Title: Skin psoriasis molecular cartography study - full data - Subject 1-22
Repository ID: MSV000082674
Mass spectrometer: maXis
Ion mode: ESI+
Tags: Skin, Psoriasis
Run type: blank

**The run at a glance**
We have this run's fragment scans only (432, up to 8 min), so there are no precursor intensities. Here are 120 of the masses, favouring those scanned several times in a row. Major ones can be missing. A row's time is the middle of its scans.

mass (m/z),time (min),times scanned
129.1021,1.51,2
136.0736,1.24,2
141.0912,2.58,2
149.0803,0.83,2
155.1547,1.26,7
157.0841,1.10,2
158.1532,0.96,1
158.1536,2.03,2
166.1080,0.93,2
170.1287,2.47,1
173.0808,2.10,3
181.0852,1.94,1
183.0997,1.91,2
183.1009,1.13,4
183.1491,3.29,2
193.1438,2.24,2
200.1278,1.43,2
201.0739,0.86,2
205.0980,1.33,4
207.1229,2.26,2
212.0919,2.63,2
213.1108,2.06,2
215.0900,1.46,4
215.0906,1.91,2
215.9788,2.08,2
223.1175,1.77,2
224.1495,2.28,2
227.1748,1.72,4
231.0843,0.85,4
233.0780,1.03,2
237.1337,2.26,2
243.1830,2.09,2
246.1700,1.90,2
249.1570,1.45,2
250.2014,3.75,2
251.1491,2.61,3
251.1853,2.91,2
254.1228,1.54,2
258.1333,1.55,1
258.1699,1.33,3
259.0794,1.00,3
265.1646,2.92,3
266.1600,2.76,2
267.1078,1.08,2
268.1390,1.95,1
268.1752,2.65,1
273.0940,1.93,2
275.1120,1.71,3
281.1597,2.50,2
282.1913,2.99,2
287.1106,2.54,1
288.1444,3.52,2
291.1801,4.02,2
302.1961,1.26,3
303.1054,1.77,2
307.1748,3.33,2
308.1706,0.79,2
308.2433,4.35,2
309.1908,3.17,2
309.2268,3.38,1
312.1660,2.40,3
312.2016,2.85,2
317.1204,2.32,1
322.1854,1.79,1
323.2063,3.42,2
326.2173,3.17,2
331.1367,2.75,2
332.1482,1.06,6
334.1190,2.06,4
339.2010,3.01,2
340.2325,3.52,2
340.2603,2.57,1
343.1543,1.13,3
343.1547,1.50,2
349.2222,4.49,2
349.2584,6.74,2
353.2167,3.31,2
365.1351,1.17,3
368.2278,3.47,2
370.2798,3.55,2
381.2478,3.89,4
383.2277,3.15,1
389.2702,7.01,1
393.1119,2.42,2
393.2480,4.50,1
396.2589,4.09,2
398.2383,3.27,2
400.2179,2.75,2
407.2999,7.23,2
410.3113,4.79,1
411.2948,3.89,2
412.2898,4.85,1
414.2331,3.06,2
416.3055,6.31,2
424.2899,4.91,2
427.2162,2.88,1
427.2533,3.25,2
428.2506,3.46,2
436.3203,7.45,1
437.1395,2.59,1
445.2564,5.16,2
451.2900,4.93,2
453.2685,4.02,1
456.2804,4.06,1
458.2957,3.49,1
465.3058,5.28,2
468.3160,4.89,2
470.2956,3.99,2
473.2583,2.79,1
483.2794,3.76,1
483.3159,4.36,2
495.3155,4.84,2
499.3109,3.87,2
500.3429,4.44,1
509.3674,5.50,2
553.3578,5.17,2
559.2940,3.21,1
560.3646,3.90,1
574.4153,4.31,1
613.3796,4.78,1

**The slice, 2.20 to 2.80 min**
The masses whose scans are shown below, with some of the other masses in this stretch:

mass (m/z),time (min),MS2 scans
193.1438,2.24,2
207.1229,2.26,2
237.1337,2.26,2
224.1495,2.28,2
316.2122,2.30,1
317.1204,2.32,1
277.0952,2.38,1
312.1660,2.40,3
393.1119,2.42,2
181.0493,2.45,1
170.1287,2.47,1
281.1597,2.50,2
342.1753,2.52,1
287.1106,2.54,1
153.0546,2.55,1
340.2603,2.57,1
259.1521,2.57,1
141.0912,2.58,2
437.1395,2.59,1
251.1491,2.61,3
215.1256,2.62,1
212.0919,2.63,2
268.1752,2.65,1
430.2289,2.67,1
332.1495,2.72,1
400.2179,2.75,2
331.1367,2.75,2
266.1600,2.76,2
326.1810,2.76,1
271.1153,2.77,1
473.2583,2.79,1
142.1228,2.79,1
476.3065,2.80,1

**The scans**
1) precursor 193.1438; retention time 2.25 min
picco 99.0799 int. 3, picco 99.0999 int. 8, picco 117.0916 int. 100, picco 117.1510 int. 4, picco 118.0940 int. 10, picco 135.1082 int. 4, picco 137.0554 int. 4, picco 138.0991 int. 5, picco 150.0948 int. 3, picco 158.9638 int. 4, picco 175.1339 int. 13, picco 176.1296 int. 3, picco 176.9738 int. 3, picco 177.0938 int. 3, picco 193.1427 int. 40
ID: Precursor loses H2O to 175.1339. Tentative formulas, best first: C9H21O4+ 0.83. The first would be C9H20O4 as [M+H]+. If C9H21O4+: assigned ions: 175.1339 C9H19O3+, 117.0916 C6H13O2+. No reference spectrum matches.

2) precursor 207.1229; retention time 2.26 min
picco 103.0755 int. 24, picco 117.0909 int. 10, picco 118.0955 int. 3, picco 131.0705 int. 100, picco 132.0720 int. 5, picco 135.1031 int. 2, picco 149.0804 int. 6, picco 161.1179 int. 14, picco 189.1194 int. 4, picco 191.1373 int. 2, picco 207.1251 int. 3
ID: Ion C9H19O5+, likely [M+H]+ of C9H18O5; structure open. Confidence 0.98.
Chance of each structure for C9H18O5 [M+H]+: 0.17 2-(2-hydroxypropoxy)propyl 2-hydroxypropanoate, CC(O)COC(C)COC(=O)C(C)O; 0.03 CC(O)COCC(C)OC(=O)C(C)O (in silico); 0.03 CC(O)COC(C)COC(C)C(=O)O (in silico); 0.77 something else
Peak formulas, by exact mass: 103.0755 = C5H11O2+ (C4H8O3 lost); 117.0909 = C6H13O2+ (C3H6O3 lost); 131.0705 = C6H11O3+ (C3H8O2 lost); 149.0804 = C6H13O4+ (C3H6O lost); 161.1179 = C8H17O3+ (CH2O2 lost)

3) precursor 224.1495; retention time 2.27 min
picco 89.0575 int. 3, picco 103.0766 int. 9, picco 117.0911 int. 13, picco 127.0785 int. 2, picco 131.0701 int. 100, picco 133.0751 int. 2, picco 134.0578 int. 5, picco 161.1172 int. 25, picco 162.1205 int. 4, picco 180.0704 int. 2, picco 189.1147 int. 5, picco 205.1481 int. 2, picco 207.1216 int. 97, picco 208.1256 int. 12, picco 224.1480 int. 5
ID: Comes out with scan 2, and together they fit one molecule, C9H18O5, as [M+H]+ there and [M+NH4]+ here. That would make the ion C9H22NO5+.
Peak formulas, by exact mass: 117.0911 = C6H13O2+ (C3H9NO3 lost); 131.0701 = C6H11O3+; 161.1172 = C8H17O3+ (CH5NO2 lost); 207.1216 = C9H19O5+ (NH3 lost); 224.1480 = C9H22NO5+ precursor

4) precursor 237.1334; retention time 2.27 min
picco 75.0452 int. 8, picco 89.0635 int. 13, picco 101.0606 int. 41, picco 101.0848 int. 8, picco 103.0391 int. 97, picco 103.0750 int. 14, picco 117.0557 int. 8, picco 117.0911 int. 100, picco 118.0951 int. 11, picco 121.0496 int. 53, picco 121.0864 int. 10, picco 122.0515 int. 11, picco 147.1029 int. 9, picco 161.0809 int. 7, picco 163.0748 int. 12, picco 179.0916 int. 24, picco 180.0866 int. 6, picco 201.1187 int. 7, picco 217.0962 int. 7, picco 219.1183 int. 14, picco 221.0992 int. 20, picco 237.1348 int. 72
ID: Composition C10H21O6+; not identified further. Confidence 1.00.
Peak formulas, by exact mass: 75.0452 = C3H7O2+ (C7H14O4 lost); 101.0606 = C5H9O2+ (C5H12O4 lost); 103.0391 = C4H7O3+ (C6H14O3 lost); 103.0750 = C5H11O2+ (C5H10O4 lost); 117.0557 = C5H9O3+ (C5H12O3 lost); 117.0911 = C6H13O2+ (C4H8O4 lost); 121.0496 = C4H9O4+ (C6H12O2 lost); 121.0864 = C5H13O3+ (C5H8O3 lost); 161.0809 = C7H13O4+ (C3H8O2 lost); 179.0916 = C7H15O5+ (C3H6O lost); 237.1348 = C10H21O6+ precursor

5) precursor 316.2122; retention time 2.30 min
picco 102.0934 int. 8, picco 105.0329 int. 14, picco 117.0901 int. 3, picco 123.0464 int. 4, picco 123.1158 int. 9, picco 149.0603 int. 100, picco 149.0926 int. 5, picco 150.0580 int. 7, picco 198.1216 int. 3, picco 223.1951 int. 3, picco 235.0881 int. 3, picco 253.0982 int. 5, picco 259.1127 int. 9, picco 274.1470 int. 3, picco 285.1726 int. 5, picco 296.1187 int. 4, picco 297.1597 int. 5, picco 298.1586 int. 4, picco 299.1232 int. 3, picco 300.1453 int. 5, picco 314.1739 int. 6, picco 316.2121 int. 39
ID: Ion formula probably C16H30NO5+. Confidence 0.55.
Peak formulas, by exact mass: 105.0329 = C7H5O+; 123.1158 = C9H15+ (C7H15NO5 lost); 149.0603 = C9H9O2+; 316.2121 = C16H30NO5+ precursor

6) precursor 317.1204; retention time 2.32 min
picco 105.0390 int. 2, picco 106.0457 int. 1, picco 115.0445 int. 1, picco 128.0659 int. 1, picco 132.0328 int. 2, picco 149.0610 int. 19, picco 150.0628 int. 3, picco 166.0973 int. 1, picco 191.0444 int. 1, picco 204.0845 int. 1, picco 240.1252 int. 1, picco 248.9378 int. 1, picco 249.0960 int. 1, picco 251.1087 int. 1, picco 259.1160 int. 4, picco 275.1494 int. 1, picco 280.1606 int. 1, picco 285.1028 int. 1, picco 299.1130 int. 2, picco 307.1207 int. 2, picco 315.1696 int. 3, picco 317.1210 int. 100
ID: Ion formula probably C12H22NaO8+. Another ion of the same compound would help confirm this.

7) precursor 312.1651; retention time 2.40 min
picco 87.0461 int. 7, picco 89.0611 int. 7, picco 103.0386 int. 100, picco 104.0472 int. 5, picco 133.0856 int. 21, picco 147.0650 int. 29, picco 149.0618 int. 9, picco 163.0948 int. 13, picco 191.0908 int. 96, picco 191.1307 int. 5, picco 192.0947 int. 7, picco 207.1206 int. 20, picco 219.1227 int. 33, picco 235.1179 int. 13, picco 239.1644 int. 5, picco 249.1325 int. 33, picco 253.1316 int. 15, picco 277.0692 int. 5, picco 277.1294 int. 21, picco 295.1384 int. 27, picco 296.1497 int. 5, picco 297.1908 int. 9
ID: Ion C12H26NO8+, likely [M+NH4]+ of C12H22O8; structure open. Confidence 0.89. Likely class: Carboxylic acids and derivatives.
Chance of each structure for C12H22O8 [M+NH4]+: 0.30 O=CCOCCOCCOCCOCCOCC(=O)O; 0.07 CC(=O)OCCOCCOCCOCCOCC(=O)O; 0.63 something else
Peak formulas, by exact mass: 103.0386 = C4H7O3+; 133.0856 = C6H13O3+ (C6H13NO5 lost); 147.0650 = C6H11O4+ (C6H15NO4 lost); 191.0908 = C8H15O5+ (C4H11NO3 lost); 219.1227 = C10H19O5+ (C2H7NO3 lost); 235.1179 = C10H19O6+ (C2H7NO2 lost); 249.1325 = C11H21O6+ (CH5NO2 lost); 277.1294 = C12H21O7+ (H2O + NH3 lost); 295.1384 = C12H23O8+ (NH3 lost)

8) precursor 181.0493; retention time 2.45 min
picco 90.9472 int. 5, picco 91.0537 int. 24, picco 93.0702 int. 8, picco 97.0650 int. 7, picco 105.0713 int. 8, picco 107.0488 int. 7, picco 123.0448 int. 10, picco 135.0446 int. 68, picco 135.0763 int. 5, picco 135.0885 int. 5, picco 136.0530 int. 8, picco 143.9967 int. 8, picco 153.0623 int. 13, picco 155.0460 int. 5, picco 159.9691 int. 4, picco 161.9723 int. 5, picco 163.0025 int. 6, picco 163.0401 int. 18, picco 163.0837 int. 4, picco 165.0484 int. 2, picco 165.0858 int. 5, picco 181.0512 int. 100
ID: Precursor loses CH2O2 to 135.0446. Tentative formulas, best first: C9H9O4+ 0.95. If C9H9O4+: assigned ions: 163.0401 C9H7O3+, 135.0446 C8H7O2+, 123.0448 C7H7O2+, 107.0488 C7H7O+, 97.0650 C6H9O+, 93.0702 C7H9+, 91.0537 C7H7+. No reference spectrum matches.

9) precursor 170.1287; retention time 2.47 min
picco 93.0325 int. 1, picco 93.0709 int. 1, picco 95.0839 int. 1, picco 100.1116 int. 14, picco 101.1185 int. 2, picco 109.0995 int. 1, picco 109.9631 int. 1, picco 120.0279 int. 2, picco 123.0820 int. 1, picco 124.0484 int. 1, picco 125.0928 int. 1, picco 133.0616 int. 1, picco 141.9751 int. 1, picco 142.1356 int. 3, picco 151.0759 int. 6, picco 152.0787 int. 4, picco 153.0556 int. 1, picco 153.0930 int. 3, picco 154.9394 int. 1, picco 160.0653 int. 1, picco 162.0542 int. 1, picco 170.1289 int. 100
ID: By mass alone: 100.1116 C6H14N+, 93.0709 C7H9+. No formula scored well. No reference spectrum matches.

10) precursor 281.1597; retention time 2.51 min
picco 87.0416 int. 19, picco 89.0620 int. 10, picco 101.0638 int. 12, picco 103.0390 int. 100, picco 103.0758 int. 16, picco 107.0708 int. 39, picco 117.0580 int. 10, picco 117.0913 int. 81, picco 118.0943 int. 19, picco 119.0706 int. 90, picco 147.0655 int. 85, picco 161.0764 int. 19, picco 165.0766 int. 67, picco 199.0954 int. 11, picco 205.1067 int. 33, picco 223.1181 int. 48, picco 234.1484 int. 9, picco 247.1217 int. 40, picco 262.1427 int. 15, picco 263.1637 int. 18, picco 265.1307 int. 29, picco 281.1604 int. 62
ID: Ion C12H25O7+, likely [M+H]+ of C12H24O7; structure open. Confidence 0.94. Likely class: Carboxylic acids and derivatives.
Peak formulas, by exact mass: 103.0390 = C4H7O3+ (C8H18O4 lost); 103.0758 = C5H11O2+ (C7H14O5 lost); 107.0708 = C4H11O3+ (C8H14O4 lost); 117.0913 = C6H13O2+ (C6H12O5 lost); 119.0706 = C5H11O3+ (C7H14O4 lost); 147.0655 = C6H11O4+ (C6H14O3 lost); 165.0766 = C6H13O5+ (C6H12O2 lost); 199.0954 = C10H15O4+; 205.1067 = C9H17O5+ (C3H8O2 lost); 223.1181 = C9H19O6+ (C3H6O lost); 281.1604 = C12H25O7+ precursor

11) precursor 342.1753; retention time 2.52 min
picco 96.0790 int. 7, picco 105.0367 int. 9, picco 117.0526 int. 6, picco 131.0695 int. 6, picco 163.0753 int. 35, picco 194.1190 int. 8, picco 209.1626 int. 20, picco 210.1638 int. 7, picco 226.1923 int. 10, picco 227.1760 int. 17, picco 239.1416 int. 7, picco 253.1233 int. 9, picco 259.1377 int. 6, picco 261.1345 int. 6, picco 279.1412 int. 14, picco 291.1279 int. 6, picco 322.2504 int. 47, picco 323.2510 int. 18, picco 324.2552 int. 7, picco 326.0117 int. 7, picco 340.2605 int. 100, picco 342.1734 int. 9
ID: Ion formula probably C13H28NO9+. This scan alone may not settle the call. Much of the strong signal is not assigned to this ion.

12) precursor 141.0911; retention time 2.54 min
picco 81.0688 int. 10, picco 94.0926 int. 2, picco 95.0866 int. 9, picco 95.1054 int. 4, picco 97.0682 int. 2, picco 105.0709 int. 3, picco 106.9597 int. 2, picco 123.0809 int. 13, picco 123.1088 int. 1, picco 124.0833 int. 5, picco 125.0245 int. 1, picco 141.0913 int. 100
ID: Ion C8H13O2+, likely [M+H]+ of C8H12O2; structure open. Confidence 0.75.
Peak formulas, by exact mass: 81.0688 = C6H9+ (C2H4O2 lost); 95.0866 = C7H11+ (CH2O2 lost); 105.0709 = C8H9+ (2 H2O lost); 123.0809 = C8H11O+ (H2O lost); 141.0913 = C8H13O2+ precursor

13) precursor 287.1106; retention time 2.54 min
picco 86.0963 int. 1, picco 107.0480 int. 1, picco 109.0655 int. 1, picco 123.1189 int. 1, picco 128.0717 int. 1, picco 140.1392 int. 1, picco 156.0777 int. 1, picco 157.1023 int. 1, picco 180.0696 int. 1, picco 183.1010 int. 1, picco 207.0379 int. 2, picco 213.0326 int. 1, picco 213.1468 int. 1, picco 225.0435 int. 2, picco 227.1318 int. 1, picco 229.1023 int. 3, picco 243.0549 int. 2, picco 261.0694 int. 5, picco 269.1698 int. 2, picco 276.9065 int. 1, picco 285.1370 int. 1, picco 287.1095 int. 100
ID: Precursor loses C6H12O6 to 107.0480. By mass alone: 128.0717 C6H10NO2+, 109.0655 C7H9O+, 86.0963 C5H12N+. No formula scored well. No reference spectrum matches.

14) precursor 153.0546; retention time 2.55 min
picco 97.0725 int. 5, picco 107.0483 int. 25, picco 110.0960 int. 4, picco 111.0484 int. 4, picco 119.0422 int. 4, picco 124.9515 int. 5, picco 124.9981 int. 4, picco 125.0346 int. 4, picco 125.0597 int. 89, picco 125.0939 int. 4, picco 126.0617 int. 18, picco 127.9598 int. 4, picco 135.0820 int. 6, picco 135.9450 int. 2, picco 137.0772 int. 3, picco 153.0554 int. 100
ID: Ion C8H9O3+, likely [M+H]+ of C8H8O3; structure open. Confidence 0.90.
Peak formulas, by exact mass: 107.0483 = C7H7O+ (CH2O2 lost); 125.0597 = C7H9O2+ (CO lost); 153.0554 = C8H9O3+ precursor

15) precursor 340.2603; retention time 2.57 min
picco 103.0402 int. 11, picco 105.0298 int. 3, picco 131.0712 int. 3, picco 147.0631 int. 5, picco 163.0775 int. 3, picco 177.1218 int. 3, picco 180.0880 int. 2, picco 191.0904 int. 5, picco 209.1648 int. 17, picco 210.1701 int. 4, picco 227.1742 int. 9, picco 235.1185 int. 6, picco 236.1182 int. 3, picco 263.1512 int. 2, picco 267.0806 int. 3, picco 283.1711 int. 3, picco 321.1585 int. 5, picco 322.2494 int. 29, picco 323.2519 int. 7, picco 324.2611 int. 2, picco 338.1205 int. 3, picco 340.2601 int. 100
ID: Precursor loses H2O to 322.2494. No formula scored well. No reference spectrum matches.

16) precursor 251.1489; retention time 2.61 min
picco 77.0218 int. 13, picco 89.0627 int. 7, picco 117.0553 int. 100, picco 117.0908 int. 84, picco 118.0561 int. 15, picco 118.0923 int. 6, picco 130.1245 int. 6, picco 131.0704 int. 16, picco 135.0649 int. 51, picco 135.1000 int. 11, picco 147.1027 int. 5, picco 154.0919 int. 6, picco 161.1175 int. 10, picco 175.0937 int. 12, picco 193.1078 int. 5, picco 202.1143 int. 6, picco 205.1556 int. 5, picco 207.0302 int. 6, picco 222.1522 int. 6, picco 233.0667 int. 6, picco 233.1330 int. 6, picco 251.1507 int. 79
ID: Ion formula probably C11H23O6+. Another ion of the same compound would help confirm this. Confidence 0.89.
Peak formulas, by exact mass: 117.0553 = C5H9O3+ (C6H14O3 lost); 117.0908 = C6H13O2+ (C5H10O4 lost); 131.0704 = C6H11O3+ (C5H12O3 lost); 135.0649 = C5H11O4+ (C6H12O2 lost); 161.1175 = C8H17O3+ (C3H6O3 lost); 193.1078 = C8H17O5+ (C3H6O lost); 251.1507 = C11H23O6+ precursor

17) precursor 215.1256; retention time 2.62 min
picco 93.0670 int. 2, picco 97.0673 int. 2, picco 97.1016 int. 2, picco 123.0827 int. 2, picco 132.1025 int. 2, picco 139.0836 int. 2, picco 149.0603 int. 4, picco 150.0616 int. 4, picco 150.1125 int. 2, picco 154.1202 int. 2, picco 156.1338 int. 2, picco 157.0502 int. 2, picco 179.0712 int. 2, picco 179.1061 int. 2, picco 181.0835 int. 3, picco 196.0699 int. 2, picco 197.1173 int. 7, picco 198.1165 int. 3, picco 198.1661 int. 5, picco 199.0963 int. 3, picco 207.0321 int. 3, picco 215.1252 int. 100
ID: By mass alone: 150.1125 C6H16NO3+. No formula scored well. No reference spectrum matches.

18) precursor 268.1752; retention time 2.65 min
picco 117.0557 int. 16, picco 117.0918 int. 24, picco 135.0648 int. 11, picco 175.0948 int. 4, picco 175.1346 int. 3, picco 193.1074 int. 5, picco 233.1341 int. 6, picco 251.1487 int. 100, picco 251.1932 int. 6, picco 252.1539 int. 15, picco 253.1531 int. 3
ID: Ion C11H26NO6+, likely [M+NH4]+ of C11H22O6; structure open. Confidence 0.96.
Peak formulas, by exact mass: 117.0557 = C5H9O3+; 117.0918 = C6H13O2+ (C5H13NO4 lost); 135.0648 = C5H11O4+ (C6H15NO2 lost); 193.1074 = C8H17O5+ (C3H9NO lost); 251.1487 = C11H23O6+ (NH3 lost)

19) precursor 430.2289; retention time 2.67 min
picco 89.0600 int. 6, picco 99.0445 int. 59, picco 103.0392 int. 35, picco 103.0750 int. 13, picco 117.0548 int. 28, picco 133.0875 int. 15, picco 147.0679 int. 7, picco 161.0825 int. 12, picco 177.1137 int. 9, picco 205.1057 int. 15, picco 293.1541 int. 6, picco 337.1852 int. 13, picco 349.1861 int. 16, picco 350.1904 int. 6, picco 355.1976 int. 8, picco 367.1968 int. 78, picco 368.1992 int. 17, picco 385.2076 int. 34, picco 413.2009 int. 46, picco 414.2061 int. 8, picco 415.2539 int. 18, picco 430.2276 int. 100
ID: Ion C17H36NO11+, likely [M+NH4]+ of C17H32O11; structure open. Confidence 0.85.
Peak formulas, by exact mass: 89.0600 = C4H9O2+; 99.0445 = C5H7O2+; 103.0392 = C4H7O3+; 103.0750 = C5H11O2+; 117.0548 = C5H9O3+; 161.0825 = C10H11NO+•; 177.1137 = C11H15NO+•; 205.1057 = C9H17O5+; 337.1852 = C15H29O8+ (C2H7NO3 lost); 349.1861 = C16H29O8+; 355.1976 = C15H31O9+ (C2H5NO2 lost); 367.1968 = C16H31O9+ (CH5NO2 lost); 385.2076 = C16H33O10+ (CH3NO lost); 413.2009 = C17H33O11+ (NH3 lost); 430.2276 = C17H36NO11+ precursor

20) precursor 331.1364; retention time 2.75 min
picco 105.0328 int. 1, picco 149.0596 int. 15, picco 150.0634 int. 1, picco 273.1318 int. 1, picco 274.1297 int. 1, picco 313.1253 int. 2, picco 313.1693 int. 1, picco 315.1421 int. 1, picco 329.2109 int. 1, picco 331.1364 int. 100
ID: Precursor loses H2O to 313.1253. Tentative formulas, best first: C13H24NaO8+ 0.73. The first would be C13H24O8 as [M+Na]+. If C13H24NaO8+: assigned product ions: 313.1253 C13H22NaO7+, 149.0596 C9H9O2+, 105.0328 C7H5O+. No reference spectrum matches.

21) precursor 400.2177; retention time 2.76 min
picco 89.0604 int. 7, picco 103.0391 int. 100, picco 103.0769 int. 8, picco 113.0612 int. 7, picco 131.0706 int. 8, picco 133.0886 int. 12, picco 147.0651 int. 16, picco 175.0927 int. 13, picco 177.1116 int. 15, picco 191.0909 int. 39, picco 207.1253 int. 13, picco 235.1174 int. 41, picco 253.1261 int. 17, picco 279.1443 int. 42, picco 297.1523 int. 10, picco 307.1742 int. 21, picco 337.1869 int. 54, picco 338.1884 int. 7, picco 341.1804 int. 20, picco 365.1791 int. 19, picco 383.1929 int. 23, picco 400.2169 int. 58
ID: Ion formula probably C16H34NO10+. Confidence 0.75.
Peak formulas, by exact mass: 89.0604 = C4H9O2+; 103.0391 = C4H7O3+; 131.0706 = C6H11O3+; 147.0651 = C6H11O4+; 177.1116 = C8H17O4+; 191.0909 = C8H15O5+; 207.1253 = C12H17NO2+•; 235.1174 = C10H19O6+ (C6H15NO4 lost); 253.1261 = C10H21O7+ (C6H13NO3 lost); 279.1443 = C12H23O7+ (C4H11NO3 lost); 297.1523 = C12H25O8+ (C4H9NO2 lost); 307.1742 = C14H27O7+ (C2H7NO3 lost); 337.1869 = C15H29O8+ (CH5NO2 lost); 341.1804 = C14H29O9+ (C2H5NO lost); 365.1791 = C16H29O9+ (H2O + NH3 lost); 383.1929 = C16H31O10+ (NH3 lost); 400.2169 = C16H34NO10+ precursor

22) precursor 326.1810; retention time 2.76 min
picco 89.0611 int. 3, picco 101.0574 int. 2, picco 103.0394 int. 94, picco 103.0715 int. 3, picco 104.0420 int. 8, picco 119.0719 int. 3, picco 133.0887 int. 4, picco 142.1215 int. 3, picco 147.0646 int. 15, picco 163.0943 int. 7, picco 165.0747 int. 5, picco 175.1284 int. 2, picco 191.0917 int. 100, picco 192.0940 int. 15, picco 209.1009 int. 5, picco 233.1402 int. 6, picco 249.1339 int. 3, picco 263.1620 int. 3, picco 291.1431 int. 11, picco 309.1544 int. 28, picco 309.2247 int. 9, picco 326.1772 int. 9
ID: Precursor loses NH3 to 309.1544, H2O + NH3 to 291.1431. Tentative formulas, best first: C13H28NO8+ 0.72. The first would be C13H24O8 as [M+NH4]+. If C13H28NO8+: assigned product ions: 309.1544 C13H25O8+, 291.1431 C13H23O7+, 209.1009 C8H17O6+, 191.0917 C8H15O5+, 165.0747 C6H13O5+, 147.0646 C6H11O4+, 103.0394 C4H7O3+. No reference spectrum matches.

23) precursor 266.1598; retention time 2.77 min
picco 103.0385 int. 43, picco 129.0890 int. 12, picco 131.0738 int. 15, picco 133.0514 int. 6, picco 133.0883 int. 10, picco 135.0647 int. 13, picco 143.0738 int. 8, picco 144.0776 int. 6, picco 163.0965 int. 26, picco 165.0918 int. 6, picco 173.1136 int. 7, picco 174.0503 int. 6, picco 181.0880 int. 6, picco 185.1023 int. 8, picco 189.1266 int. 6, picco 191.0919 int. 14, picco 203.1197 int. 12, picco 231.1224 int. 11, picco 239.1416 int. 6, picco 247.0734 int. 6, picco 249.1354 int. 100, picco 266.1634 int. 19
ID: Precursor loses H2O + NH3 to 231.1224. By mass alone: 103.0385 C4H7O3+. No formula scored well. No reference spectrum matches.

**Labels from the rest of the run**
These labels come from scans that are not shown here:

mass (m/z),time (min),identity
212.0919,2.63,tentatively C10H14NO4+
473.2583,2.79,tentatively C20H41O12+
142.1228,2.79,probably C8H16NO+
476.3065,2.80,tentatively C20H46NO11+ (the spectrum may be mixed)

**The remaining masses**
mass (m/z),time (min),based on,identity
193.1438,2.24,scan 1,unlabelled
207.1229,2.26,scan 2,probably C9H18O5 [M+H]+
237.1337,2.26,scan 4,C10H21O6+
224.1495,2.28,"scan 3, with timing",probably [M+NH4]+ of the molecule that gives 207.1229 (C9H18O5)
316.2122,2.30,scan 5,tentatively C16H30NO5+
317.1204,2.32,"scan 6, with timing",probably [M+Na]+ of the molecule that gives 312.1660 (C12H22O8)
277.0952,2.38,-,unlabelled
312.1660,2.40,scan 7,probably C12H22O8 [M+NH4]+
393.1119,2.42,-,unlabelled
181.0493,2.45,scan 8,unlabelled
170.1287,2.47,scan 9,unlabelled
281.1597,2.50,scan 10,probably C12H24O7 [M+H]+
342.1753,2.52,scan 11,tentatively C13H28NO9+ (the spectrum may be mixed)
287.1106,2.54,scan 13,unlabelled
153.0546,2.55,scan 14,probably C8H8O3 [M+H]+
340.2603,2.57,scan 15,unlabelled
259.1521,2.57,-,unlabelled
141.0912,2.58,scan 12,probably C8H12O2 [M+H]+
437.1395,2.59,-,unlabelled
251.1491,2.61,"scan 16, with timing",probably [M+H]+ of the molecule that gives 268.1752 (C11H22O6)
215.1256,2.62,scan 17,unlabelled
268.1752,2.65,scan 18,probably C11H22O6 [M+NH4]+
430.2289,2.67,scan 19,probably C17H32O11 [M+NH4]+
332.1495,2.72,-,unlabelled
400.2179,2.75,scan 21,tentatively C16H34NO10+
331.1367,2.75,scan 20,unlabelled
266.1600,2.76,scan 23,unlabelled
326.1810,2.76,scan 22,unlabelled
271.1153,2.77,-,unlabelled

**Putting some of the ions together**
- At 2.26 min, 2 masses probably come from one molecule, C9H18O5: 207.1229 [M+H]+ and 224.1495 [M+NH4]+.
- At 2.40 min, 2 masses probably come from one molecule, C12H22O8: 312.1660 [M+NH4]+ and 317.1204 [M+Na]+.
- At 2.65 min, 2 masses probably come from one molecule, C11H22O6: 268.1752 [M+NH4]+ and 251.1491 [M+H]+.